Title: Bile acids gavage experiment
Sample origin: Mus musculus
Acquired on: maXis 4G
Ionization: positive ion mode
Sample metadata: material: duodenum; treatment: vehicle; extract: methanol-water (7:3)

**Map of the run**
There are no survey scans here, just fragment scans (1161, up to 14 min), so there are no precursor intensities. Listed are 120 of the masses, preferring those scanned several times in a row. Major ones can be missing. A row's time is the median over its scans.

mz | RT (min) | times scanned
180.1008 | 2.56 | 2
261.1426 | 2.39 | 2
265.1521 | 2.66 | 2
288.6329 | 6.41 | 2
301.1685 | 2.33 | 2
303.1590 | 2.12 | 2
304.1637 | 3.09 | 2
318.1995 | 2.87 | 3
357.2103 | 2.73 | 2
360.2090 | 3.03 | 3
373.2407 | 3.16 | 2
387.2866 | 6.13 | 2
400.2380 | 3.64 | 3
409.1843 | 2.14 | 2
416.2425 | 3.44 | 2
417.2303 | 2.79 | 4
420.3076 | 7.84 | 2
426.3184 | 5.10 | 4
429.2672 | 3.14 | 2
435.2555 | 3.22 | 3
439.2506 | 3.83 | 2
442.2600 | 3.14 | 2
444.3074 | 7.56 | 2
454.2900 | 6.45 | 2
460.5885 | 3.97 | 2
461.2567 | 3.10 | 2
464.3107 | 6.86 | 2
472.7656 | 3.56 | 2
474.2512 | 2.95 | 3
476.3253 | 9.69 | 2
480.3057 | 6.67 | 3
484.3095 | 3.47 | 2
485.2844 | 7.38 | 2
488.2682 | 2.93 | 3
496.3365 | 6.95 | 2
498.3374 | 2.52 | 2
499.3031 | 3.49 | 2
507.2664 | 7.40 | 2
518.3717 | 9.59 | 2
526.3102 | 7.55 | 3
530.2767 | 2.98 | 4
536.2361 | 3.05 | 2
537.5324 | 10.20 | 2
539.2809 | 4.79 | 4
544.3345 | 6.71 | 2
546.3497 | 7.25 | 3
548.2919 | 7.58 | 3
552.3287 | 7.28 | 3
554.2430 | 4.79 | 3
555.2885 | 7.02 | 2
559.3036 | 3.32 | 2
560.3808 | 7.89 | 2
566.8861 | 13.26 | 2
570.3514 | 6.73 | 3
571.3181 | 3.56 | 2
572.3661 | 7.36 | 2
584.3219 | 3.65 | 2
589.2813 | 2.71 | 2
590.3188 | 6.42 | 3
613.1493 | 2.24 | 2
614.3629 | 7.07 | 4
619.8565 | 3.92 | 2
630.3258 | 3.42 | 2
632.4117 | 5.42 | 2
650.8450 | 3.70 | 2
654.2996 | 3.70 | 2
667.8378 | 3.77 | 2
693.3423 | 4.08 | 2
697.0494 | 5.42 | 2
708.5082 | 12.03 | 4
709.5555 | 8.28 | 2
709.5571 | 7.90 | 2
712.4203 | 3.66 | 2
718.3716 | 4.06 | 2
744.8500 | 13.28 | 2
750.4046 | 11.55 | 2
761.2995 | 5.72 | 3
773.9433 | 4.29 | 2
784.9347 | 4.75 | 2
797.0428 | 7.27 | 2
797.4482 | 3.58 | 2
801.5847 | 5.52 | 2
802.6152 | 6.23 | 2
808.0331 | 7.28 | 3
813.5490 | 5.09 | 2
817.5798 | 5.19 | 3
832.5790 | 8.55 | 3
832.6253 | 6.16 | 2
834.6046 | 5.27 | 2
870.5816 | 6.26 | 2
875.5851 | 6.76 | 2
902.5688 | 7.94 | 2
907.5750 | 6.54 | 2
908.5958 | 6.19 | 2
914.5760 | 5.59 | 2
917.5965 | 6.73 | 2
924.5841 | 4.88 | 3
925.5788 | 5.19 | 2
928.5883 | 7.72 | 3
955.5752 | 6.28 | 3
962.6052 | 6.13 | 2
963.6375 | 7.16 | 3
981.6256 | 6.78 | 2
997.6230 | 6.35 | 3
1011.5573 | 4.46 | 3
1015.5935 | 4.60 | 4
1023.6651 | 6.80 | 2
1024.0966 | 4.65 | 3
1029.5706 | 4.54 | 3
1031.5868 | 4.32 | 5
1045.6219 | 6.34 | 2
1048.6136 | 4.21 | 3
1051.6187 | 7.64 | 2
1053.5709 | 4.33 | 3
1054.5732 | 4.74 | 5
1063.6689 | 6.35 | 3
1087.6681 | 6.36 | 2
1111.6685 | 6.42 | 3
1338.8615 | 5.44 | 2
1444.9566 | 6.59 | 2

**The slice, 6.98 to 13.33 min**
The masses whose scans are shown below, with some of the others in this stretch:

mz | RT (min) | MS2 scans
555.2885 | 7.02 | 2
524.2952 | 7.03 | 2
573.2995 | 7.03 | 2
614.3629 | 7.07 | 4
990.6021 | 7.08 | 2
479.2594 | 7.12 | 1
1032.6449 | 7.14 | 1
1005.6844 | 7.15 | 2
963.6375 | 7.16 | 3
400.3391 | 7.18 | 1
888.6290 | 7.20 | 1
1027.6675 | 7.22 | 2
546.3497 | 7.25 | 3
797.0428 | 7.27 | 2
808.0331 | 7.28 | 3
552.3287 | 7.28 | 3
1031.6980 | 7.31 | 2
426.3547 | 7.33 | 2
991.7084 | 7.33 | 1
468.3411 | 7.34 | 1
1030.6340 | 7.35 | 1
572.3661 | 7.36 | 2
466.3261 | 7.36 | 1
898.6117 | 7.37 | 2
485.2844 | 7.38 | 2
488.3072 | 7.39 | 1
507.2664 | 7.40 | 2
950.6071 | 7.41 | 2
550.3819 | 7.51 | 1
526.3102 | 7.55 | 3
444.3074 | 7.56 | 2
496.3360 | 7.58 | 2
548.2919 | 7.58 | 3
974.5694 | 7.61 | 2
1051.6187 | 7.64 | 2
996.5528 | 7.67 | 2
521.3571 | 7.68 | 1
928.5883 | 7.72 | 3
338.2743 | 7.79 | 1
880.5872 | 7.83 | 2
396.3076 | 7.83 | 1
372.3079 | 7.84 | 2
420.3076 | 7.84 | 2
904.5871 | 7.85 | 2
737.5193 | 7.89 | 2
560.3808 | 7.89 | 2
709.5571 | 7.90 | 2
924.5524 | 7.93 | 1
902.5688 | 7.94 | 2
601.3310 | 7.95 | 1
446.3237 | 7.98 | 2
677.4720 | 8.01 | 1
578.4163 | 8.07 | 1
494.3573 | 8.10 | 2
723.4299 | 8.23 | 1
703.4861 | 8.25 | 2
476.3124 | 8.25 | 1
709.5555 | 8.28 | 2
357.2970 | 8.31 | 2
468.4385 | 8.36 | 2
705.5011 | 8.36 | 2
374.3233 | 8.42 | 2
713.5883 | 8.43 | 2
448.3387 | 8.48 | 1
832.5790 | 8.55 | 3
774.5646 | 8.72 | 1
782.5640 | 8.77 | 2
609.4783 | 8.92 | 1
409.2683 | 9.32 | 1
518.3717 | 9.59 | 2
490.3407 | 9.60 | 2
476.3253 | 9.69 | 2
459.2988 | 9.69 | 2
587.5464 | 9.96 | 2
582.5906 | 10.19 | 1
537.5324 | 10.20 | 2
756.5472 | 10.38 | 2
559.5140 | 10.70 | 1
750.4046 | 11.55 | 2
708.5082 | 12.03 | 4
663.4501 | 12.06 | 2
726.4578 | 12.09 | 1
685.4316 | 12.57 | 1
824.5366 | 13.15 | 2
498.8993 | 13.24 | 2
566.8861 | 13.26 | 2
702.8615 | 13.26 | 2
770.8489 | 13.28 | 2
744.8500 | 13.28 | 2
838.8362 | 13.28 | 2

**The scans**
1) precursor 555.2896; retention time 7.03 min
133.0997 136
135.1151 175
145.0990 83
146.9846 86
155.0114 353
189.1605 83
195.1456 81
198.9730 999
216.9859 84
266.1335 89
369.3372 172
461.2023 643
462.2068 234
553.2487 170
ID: Ion formula C25H48O11P+; adduct and structure open. This ion alone may not settle the call.

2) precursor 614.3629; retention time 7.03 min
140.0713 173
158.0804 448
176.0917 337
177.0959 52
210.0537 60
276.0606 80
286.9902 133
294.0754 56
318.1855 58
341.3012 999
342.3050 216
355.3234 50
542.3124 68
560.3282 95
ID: Ion formula probably C28H57NO11P+. This ion alone may not settle the call.

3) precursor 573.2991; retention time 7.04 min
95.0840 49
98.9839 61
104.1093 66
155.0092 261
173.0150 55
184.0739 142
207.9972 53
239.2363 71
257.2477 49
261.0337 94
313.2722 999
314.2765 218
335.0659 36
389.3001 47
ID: Likely the lipid LPI 16:0 (C25H49O12P, [M+H]+).
Peak assignments:
98.9839 = H4O4P+
155.0092 = C3H8O5P+
239.2363 = C16H31O+
257.2477 = C16H33O2+
313.2722 = C19H37O3+

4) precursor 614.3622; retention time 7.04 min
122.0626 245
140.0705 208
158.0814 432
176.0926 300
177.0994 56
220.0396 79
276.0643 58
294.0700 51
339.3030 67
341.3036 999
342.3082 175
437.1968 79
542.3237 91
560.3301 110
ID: Ion formula probably C28H57NO11P+. This ion alone may not settle the call.
Peak assignments:
140.0705 = C7H10NO2+
158.0814 = C7H12NO3+
339.3030 = C25H39+
341.3036 = C21H41O3+
542.3237 = C28H49NO7P+

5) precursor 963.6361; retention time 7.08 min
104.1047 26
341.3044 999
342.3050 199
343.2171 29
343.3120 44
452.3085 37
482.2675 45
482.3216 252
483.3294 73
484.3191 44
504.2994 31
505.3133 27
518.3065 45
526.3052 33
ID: Ion formula probably C46H97N2O14P2+. Likely class: Glycerophospholipids.
Peak assignments:
341.3044 = C21H41O3+
482.3216 = C23H49NO7P+

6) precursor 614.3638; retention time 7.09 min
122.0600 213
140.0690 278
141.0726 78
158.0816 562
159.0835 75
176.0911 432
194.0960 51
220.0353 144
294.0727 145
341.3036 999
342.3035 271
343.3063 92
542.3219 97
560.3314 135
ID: Ion formula probably C28H57NO11P+. This ion alone may not settle the call.
Peak assignments:
122.0600 = C7H8NO+
158.0816 = C7H12NO3+
176.0911 = C7H14NO4+
194.0960 = C14H12N+
220.0353 = C7H11NO5P+
294.0727 = C10H17NO7P+
341.3036 = C21H41O3+
542.3219 = C28H49NO7P+
560.3314 = C28H51NO8P+ (loss of 3 H2O)

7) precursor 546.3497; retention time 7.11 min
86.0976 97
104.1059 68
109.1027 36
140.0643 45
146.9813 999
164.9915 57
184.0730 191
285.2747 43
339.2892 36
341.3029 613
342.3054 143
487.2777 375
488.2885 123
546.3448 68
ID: Likely the lipid LPC 18:0 (C26H54NO7P, [M+Na]+).
Peak assignments:
104.1059 = C5H14NO+
146.9813 = C2H5NaO4P+
164.9915 = C2H7NaO5P+
341.3029 = C21H41O3+
487.2777 = C23H45NaO7P+ (loss of C3H9N)

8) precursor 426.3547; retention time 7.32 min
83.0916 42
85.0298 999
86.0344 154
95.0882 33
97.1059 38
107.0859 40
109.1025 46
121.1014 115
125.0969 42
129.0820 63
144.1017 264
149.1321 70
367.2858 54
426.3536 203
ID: Ion formula C25H48NO4+; adduct and structure open. A better scan would help confirm this.

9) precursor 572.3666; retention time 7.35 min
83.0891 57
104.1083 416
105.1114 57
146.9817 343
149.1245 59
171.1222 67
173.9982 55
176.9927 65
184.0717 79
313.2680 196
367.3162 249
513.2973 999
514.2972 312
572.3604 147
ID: Ion formula C28H56NNaO7P+; adduct and structure open. A better scan would help confirm this.

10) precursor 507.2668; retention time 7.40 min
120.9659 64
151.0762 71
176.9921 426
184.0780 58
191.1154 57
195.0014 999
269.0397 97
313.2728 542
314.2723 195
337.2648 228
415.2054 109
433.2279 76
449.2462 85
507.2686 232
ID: Likely the lipid LPG 16:0 (C22H45O9P, [M+Na]+).
Peak assignments:
176.9921 = C3H7NaO5P+
195.0014 = C3H9NaO6P+
313.2728 = C19H37O3+
507.2686 = precursor

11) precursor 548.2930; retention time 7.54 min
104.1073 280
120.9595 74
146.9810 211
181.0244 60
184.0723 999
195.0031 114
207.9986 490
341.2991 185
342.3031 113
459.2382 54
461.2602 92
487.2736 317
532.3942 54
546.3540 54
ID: Ion formula probably C24H48NNaO9P+.
Peak assignments:
104.1073 = C5H14NO+
146.9810 = C2H5NaO4P+
195.0031 = C3H9NaO6P+
207.9986 = C3H8NNaO6P+

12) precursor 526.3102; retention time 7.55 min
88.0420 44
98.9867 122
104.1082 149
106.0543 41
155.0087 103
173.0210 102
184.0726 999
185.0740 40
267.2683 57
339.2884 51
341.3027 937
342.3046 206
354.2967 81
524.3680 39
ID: A weak lead: LPS 18:0, C24H48NO9P, [M+H]+.
Peak assignments:
173.0210 = C3H10O6P+
184.0726 = C5H15NO4P+
267.2683 = C18H35O+
339.2884 = C21H39O3+
341.3027 = C21H41O3+

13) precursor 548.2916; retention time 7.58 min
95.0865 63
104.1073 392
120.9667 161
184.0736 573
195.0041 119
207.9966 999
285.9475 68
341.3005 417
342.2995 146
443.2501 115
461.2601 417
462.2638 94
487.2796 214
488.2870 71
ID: Appears at about the same time as scan 12, and together they fit one molecule, C24H48NO9P, as [M+H]+ there and [M+Na]+ here. Likely the lipid LPS 18:0 (C24H48NO9P, [M+Na]+).
Peak assignments:
104.1073 = C5H14NO+
207.9966 = C3H8NNaO6P+
342.2995 = C20H40NO3+
487.2796 = C23H45NaO7P+ (loss of CH3NO2)

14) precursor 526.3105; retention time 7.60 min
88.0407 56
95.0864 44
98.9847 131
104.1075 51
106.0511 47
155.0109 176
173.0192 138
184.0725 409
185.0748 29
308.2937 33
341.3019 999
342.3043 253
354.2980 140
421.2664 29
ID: Elutes with scan 13, and together they fit one molecule, C24H48NO9P, as [M+Na]+ there and [M+H]+ here. So this ion is probably C24H49NO9P+.

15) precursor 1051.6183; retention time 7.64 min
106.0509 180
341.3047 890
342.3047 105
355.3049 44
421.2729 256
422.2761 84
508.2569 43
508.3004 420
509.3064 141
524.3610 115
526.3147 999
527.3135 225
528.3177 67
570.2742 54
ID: Comes out with scan 13, and together they fit one molecule, C24H48NO9P, as [M+Na]+ there and [2M+H]+ here. So this ion is probably C48H97N2O18P2+.
Peak assignments:
341.3047 = C21H41O3+

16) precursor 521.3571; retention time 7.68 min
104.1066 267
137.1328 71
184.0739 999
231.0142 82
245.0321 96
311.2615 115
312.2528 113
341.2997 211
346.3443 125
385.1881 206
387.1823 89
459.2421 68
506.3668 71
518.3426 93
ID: Small ions: 137.1328 C10H17+, 104.1066 C5H14NO+. Often a marker: 104.1066 (choline); isomers are possible. No formula scored well. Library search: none.

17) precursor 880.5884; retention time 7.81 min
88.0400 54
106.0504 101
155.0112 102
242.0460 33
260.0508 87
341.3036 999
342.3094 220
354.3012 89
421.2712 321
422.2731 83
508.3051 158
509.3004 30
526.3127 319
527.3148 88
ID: Small ions: 106.0504 C3H8NO3+, 88.0400 C3H6NO2+. No formula scored well. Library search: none.

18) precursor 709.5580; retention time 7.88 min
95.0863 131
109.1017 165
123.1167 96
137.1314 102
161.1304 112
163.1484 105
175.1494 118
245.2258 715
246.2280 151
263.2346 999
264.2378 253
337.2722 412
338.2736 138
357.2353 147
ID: Ion formula probably C42H77O8+. A better scan would help confirm this.

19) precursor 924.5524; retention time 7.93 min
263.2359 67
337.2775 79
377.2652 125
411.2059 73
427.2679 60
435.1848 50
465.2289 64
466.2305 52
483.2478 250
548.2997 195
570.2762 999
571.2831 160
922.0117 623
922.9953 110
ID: Ion formula probably C49H83NO13P+.
Peak assignments:
263.2359 = C18H31O+
411.2059 = C25H32O3P+
427.2679 = C23H39O7+
483.2478 = C25H40O7P+
548.2997 = C26H47NO9P+
571.2831 = C25H48O12P+

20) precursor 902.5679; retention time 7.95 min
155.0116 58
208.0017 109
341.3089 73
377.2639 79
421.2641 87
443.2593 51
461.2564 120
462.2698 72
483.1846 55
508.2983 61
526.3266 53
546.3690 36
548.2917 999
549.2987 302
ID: Ion formula probably C47H85NO13P+. A better scan would help confirm this.
Peak assignments:
462.2698 = C22H40NO9+
526.3266 = C28H49NO6P+
549.2987 = C23H50O12P+

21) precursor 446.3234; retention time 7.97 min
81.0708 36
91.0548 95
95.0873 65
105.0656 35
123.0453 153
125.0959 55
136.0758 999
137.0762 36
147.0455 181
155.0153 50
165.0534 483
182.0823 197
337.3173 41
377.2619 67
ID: Ion formula C27H44NO4+; adduct and structure open. A better scan would help confirm this.
Peak assignments:
91.0548 = C7H7+
125.0959 = C8H13O+
136.0758 = C8H10NO+
165.0534 = C9H9O3+

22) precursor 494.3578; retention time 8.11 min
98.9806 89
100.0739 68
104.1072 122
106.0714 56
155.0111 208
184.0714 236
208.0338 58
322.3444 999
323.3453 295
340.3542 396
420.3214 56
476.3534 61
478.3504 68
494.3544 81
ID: Ion formula C25H53NO6P+; adduct and structure open. A better scan would help confirm this.

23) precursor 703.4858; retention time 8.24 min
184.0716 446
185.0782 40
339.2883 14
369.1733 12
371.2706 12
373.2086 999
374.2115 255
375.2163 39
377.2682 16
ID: Formula candidates: C40H67N2O8+ 0.11. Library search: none.

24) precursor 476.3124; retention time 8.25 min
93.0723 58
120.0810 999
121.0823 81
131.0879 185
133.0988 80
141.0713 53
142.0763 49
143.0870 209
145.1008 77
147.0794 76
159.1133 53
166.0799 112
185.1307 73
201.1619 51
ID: Likely the lipid FA 22:6 amide of phenylalanine (C31H41NO3, [M+H]+).
Peak assignments:
120.0810 = C8H10N+
145.1008 = C11H13+
147.0794 = C10H11O+

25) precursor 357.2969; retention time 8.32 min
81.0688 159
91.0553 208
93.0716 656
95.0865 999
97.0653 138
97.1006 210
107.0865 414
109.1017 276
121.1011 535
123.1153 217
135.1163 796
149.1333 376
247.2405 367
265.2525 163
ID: Ion formula C21H41O4+; adduct and structure open. A better scan would help confirm this.

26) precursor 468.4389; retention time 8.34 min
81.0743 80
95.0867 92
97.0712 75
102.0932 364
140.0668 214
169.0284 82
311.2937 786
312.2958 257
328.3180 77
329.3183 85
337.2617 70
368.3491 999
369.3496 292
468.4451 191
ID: [M+H]+ of C29H57NO3; a weak lead is CCCCCCCCCCCCCCCCCC(=O)OCCN1C(C)(C)CC(O)CC1(C)C or something close to it. A better scan would help confirm this.
Peak assignments:
311.2937 = C20H39O2+
368.3491 = C23H46NO2+
468.4451 = precursor

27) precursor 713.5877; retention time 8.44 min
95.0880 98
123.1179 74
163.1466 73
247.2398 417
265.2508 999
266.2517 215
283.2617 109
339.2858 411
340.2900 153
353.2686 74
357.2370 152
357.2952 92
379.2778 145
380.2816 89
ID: Ion formula C42H81O8+; adduct and structure open. A better scan would help confirm this.

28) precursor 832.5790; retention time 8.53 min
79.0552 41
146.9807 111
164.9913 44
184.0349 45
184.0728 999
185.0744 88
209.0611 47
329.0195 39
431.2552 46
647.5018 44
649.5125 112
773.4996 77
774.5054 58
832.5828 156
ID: C48H83NO8P+; most likely C48H82NO8P as [M+H]+. No structure assigned.
Peak assignments:
184.0728 = C5H15NO4P+
774.5054 = C44H73NO8P+ (loss of C4H10)
832.5828 = precursor

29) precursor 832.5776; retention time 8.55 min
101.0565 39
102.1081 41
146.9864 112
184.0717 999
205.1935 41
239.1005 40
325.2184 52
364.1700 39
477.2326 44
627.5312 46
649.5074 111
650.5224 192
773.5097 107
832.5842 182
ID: Ion formula probably C46H84NNaO8P+. Likely class: Glycerophospholipids.
Peak assignments:
205.1935 = C15H25+
773.5097 = C43H75NaO8P+ (loss of C3H9N)
832.5842 = precursor

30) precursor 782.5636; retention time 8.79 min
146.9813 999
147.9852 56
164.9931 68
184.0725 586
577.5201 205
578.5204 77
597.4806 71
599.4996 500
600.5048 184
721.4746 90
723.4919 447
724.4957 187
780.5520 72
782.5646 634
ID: Likely the lipid PC 34:1 (C42H82NO8P, [M+Na]+).
Peak assignments:
146.9813 = C2H5NaO4P+
723.4919 = C39H73NaO8P+ (loss of C3H9N)
782.5646 = precursor

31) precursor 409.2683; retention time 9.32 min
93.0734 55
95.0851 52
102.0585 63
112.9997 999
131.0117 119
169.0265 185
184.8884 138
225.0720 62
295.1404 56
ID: Small ions: 95.0851 C7H11+. Formula candidates: C20H42O6P+ 0.41. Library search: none.

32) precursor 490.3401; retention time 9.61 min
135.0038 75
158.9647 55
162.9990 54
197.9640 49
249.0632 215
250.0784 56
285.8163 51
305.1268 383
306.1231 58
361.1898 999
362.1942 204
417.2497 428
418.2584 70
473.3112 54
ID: Ion formula probably C29H49NO3P+. A better scan would help confirm this. Some main peaks are unassigned, so the spectrum may be mixed.

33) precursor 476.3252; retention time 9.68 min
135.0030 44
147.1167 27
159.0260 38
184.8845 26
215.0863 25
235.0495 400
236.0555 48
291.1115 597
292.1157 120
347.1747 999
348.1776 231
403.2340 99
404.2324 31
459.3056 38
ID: Ion formula probably C28H47NO3P+. A better scan would help confirm this. Some main peaks are unassigned, so the spectrum may be mixed.

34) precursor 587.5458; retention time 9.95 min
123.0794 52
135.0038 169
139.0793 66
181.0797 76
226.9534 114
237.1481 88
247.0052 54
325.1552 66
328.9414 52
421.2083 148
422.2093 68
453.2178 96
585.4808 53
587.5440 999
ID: Ion formula probably C36H72N2NaO2+. This ion alone may not settle the call.

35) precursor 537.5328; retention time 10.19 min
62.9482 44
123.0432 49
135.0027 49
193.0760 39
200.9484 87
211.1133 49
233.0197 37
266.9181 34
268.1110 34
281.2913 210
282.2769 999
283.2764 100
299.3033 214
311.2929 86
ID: [M+H]+ of C34H68N2O2; a weak lead is N-[2-(hexadecanoylamino)ethyl]hexadecanamide, CCCCCCCCCCCCCCCC(=O)NCCNC(=O)CCCCCCCCCCCCCCC or something close to it. Likely class: Fatty Acyls.
Peak assignments:
123.0432 = C7H7O2+
282.2769 = C18H36NO+
299.3033 = C18H39N2O+
311.2929 = C20H39O2+

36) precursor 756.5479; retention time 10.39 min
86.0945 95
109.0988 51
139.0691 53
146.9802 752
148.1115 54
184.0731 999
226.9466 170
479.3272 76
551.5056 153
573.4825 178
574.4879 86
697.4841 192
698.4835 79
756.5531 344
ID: C42H79NO8P+; most likely C42H78NO8P as [M+H]+. No structure assigned.

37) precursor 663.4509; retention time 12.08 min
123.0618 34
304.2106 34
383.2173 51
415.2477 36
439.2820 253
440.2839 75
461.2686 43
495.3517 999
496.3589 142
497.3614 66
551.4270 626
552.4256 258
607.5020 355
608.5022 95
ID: Ion formula C42H64O4P+; adduct and structure open. A better scan would help confirm this.

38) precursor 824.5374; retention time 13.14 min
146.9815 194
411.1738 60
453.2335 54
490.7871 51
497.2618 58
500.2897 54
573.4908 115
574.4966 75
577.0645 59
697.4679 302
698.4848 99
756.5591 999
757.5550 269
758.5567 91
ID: Ion formula probably C43H80NNaO10P+. This ion alone may not settle the call.

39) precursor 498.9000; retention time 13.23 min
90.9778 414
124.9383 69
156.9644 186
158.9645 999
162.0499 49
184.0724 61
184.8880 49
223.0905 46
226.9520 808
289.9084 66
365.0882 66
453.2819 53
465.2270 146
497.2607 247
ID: Likely salt cluster ion.

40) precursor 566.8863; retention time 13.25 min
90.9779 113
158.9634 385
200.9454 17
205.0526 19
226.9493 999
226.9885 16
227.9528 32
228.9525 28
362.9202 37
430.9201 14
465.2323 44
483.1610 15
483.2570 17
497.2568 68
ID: Likely salt cluster ion.

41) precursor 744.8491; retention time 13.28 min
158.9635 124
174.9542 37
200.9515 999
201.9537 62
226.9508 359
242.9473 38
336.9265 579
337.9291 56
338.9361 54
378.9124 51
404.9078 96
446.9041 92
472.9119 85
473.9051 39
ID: Probably not a sample metabolite as such: salt cluster ion, C8H13O22PNa11+.

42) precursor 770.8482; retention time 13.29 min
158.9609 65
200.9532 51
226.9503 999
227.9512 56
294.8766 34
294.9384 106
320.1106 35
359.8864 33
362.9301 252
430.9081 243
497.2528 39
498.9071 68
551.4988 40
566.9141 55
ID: Likely salt cluster ion. A better scan would help confirm this.

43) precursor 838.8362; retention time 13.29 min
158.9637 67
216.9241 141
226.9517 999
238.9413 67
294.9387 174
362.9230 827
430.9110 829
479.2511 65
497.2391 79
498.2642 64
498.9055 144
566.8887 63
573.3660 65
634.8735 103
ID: Likely salt cluster ion.

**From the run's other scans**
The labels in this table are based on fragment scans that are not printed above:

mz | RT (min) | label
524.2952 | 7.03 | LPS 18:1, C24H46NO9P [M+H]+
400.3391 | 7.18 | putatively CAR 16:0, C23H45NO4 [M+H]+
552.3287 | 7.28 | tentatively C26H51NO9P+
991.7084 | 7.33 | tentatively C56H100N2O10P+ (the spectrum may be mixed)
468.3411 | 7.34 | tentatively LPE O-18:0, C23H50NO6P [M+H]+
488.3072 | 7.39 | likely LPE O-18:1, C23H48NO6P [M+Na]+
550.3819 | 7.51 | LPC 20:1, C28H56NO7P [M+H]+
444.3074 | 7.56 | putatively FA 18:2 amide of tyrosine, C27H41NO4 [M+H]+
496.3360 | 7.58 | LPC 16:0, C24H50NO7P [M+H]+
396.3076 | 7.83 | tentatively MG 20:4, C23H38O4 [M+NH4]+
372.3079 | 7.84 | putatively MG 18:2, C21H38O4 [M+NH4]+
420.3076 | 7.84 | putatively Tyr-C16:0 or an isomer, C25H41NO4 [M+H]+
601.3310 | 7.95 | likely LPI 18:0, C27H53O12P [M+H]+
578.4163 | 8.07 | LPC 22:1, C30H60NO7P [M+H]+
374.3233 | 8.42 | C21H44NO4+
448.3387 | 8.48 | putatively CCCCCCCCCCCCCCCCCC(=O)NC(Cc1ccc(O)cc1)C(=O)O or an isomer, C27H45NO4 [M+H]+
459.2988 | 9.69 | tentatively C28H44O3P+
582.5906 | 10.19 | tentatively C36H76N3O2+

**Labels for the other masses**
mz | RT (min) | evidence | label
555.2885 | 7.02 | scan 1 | probably C25H48O11P+
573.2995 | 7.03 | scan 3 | likely LPI 16:0, C25H49O12P [M+H]+
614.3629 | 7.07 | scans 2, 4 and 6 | tentatively C28H57NO11P+
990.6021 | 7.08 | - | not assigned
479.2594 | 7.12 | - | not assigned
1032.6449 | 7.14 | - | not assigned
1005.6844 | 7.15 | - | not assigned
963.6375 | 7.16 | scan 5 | tentatively C46H97N2O14P2+
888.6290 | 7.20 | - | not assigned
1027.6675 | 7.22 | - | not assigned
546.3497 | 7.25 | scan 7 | likely LPC 18:0, C26H54NO7P [M+Na]+
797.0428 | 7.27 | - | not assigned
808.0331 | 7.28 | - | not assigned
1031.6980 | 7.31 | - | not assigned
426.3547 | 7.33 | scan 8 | probably C25H48NO4+
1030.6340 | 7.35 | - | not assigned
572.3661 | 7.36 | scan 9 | probably C28H56NNaO7P+
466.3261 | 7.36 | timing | probably [M+H]+ of the molecule that gives 488.3072 (likely LPE O-18:1)
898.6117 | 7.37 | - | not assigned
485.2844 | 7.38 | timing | probably [M+H]+ of the molecule that gives 507.2664 (likely LPG 16:0)
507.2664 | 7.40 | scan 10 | likely LPG 16:0, C22H45O9P [M+Na]+
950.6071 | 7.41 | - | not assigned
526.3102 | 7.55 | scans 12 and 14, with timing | probably [M+H]+ of the molecule that gives 548.2919 (likely LPS 18:0)
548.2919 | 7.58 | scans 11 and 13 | likely LPS 18:0, C24H48NO9P [M+Na]+
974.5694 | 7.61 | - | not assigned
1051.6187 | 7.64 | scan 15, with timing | probably [2M+H]+ of the molecule that gives 548.2919 (likely LPS 18:0)
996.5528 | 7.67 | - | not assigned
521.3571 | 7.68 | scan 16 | not assigned
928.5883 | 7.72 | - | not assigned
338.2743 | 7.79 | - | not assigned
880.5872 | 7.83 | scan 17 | not assigned
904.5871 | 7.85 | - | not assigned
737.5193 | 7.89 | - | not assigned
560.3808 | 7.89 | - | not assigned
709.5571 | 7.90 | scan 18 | tentatively C42H77O8+
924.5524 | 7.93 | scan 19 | tentatively C49H83NO13P+
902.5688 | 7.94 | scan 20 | tentatively C47H85NO13P+
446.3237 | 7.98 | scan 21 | probably C27H44NO4+
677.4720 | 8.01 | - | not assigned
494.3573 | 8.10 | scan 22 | probably C25H53NO6P+
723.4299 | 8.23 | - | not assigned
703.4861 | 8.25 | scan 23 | not assigned
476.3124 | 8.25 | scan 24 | likely FA 22:6 amide of phenylalanine, C31H41NO3 [M+H]+
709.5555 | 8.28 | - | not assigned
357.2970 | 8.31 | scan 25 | probably C21H41O4+
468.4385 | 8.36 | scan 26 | tentatively CCCCCCCCCCCCCCCCCC(=O)OCCN1C(C)(C)CC(O)CC1(C)C or an isomer, C29H57NO3 [M+H]+, usually a lab contaminant
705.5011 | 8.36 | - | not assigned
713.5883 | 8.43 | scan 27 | probably C42H81O8+
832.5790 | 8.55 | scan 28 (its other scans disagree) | probably C48H82NO8P [M+H]+
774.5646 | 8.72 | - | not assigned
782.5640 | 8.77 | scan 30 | likely PC 34:1, C42H82NO8P [M+Na]+
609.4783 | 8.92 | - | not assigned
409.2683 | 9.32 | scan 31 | not assigned
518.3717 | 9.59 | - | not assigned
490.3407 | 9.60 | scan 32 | tentatively C29H49NO3P+ (the spectrum may be mixed)
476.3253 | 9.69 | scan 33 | tentatively C28H47NO3P+ (the spectrum may be mixed)
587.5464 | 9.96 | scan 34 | tentatively C36H72N2NaO2+
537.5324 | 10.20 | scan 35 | tentatively N-[2-(hexadecanoylamino)ethyl]hexadecanamide or an isomer, C34H68N2O2 [M+H]+, usually a lab contaminant
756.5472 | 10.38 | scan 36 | probably C42H78NO8P [M+H]+
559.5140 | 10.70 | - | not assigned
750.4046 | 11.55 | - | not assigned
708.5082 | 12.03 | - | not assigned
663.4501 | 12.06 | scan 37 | probably C42H64O4P+
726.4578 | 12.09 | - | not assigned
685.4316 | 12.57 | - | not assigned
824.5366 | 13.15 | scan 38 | tentatively C43H80NNaO10P+
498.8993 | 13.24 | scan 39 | probably a salt cluster ion
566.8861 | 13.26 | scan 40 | probably a salt cluster ion
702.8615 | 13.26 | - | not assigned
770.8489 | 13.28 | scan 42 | probably a salt cluster ion
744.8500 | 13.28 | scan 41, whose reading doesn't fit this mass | not assigned
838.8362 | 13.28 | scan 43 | probably a salt cluster ion

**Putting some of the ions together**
- At 7.39 min, 2 masses probably come from one molecule, likely LPE O-18:1 (C23H48NO6P): 488.3072 [M+Na]+ and 466.3261 [M+H]+.
- At 7.40 min, 2 masses probably come from one molecule, likely LPG 16:0 (C22H45O9P): 507.2664 [M+Na]+ and 485.2844 [M+H]+.
- At 7.58 min, 3 masses probably come from one molecule, likely LPS 18:0 (C24H48NO9P): 548.2919 [M+Na]+, 526.3102 [M+H]+ and 1051.6187 [2M+H]+.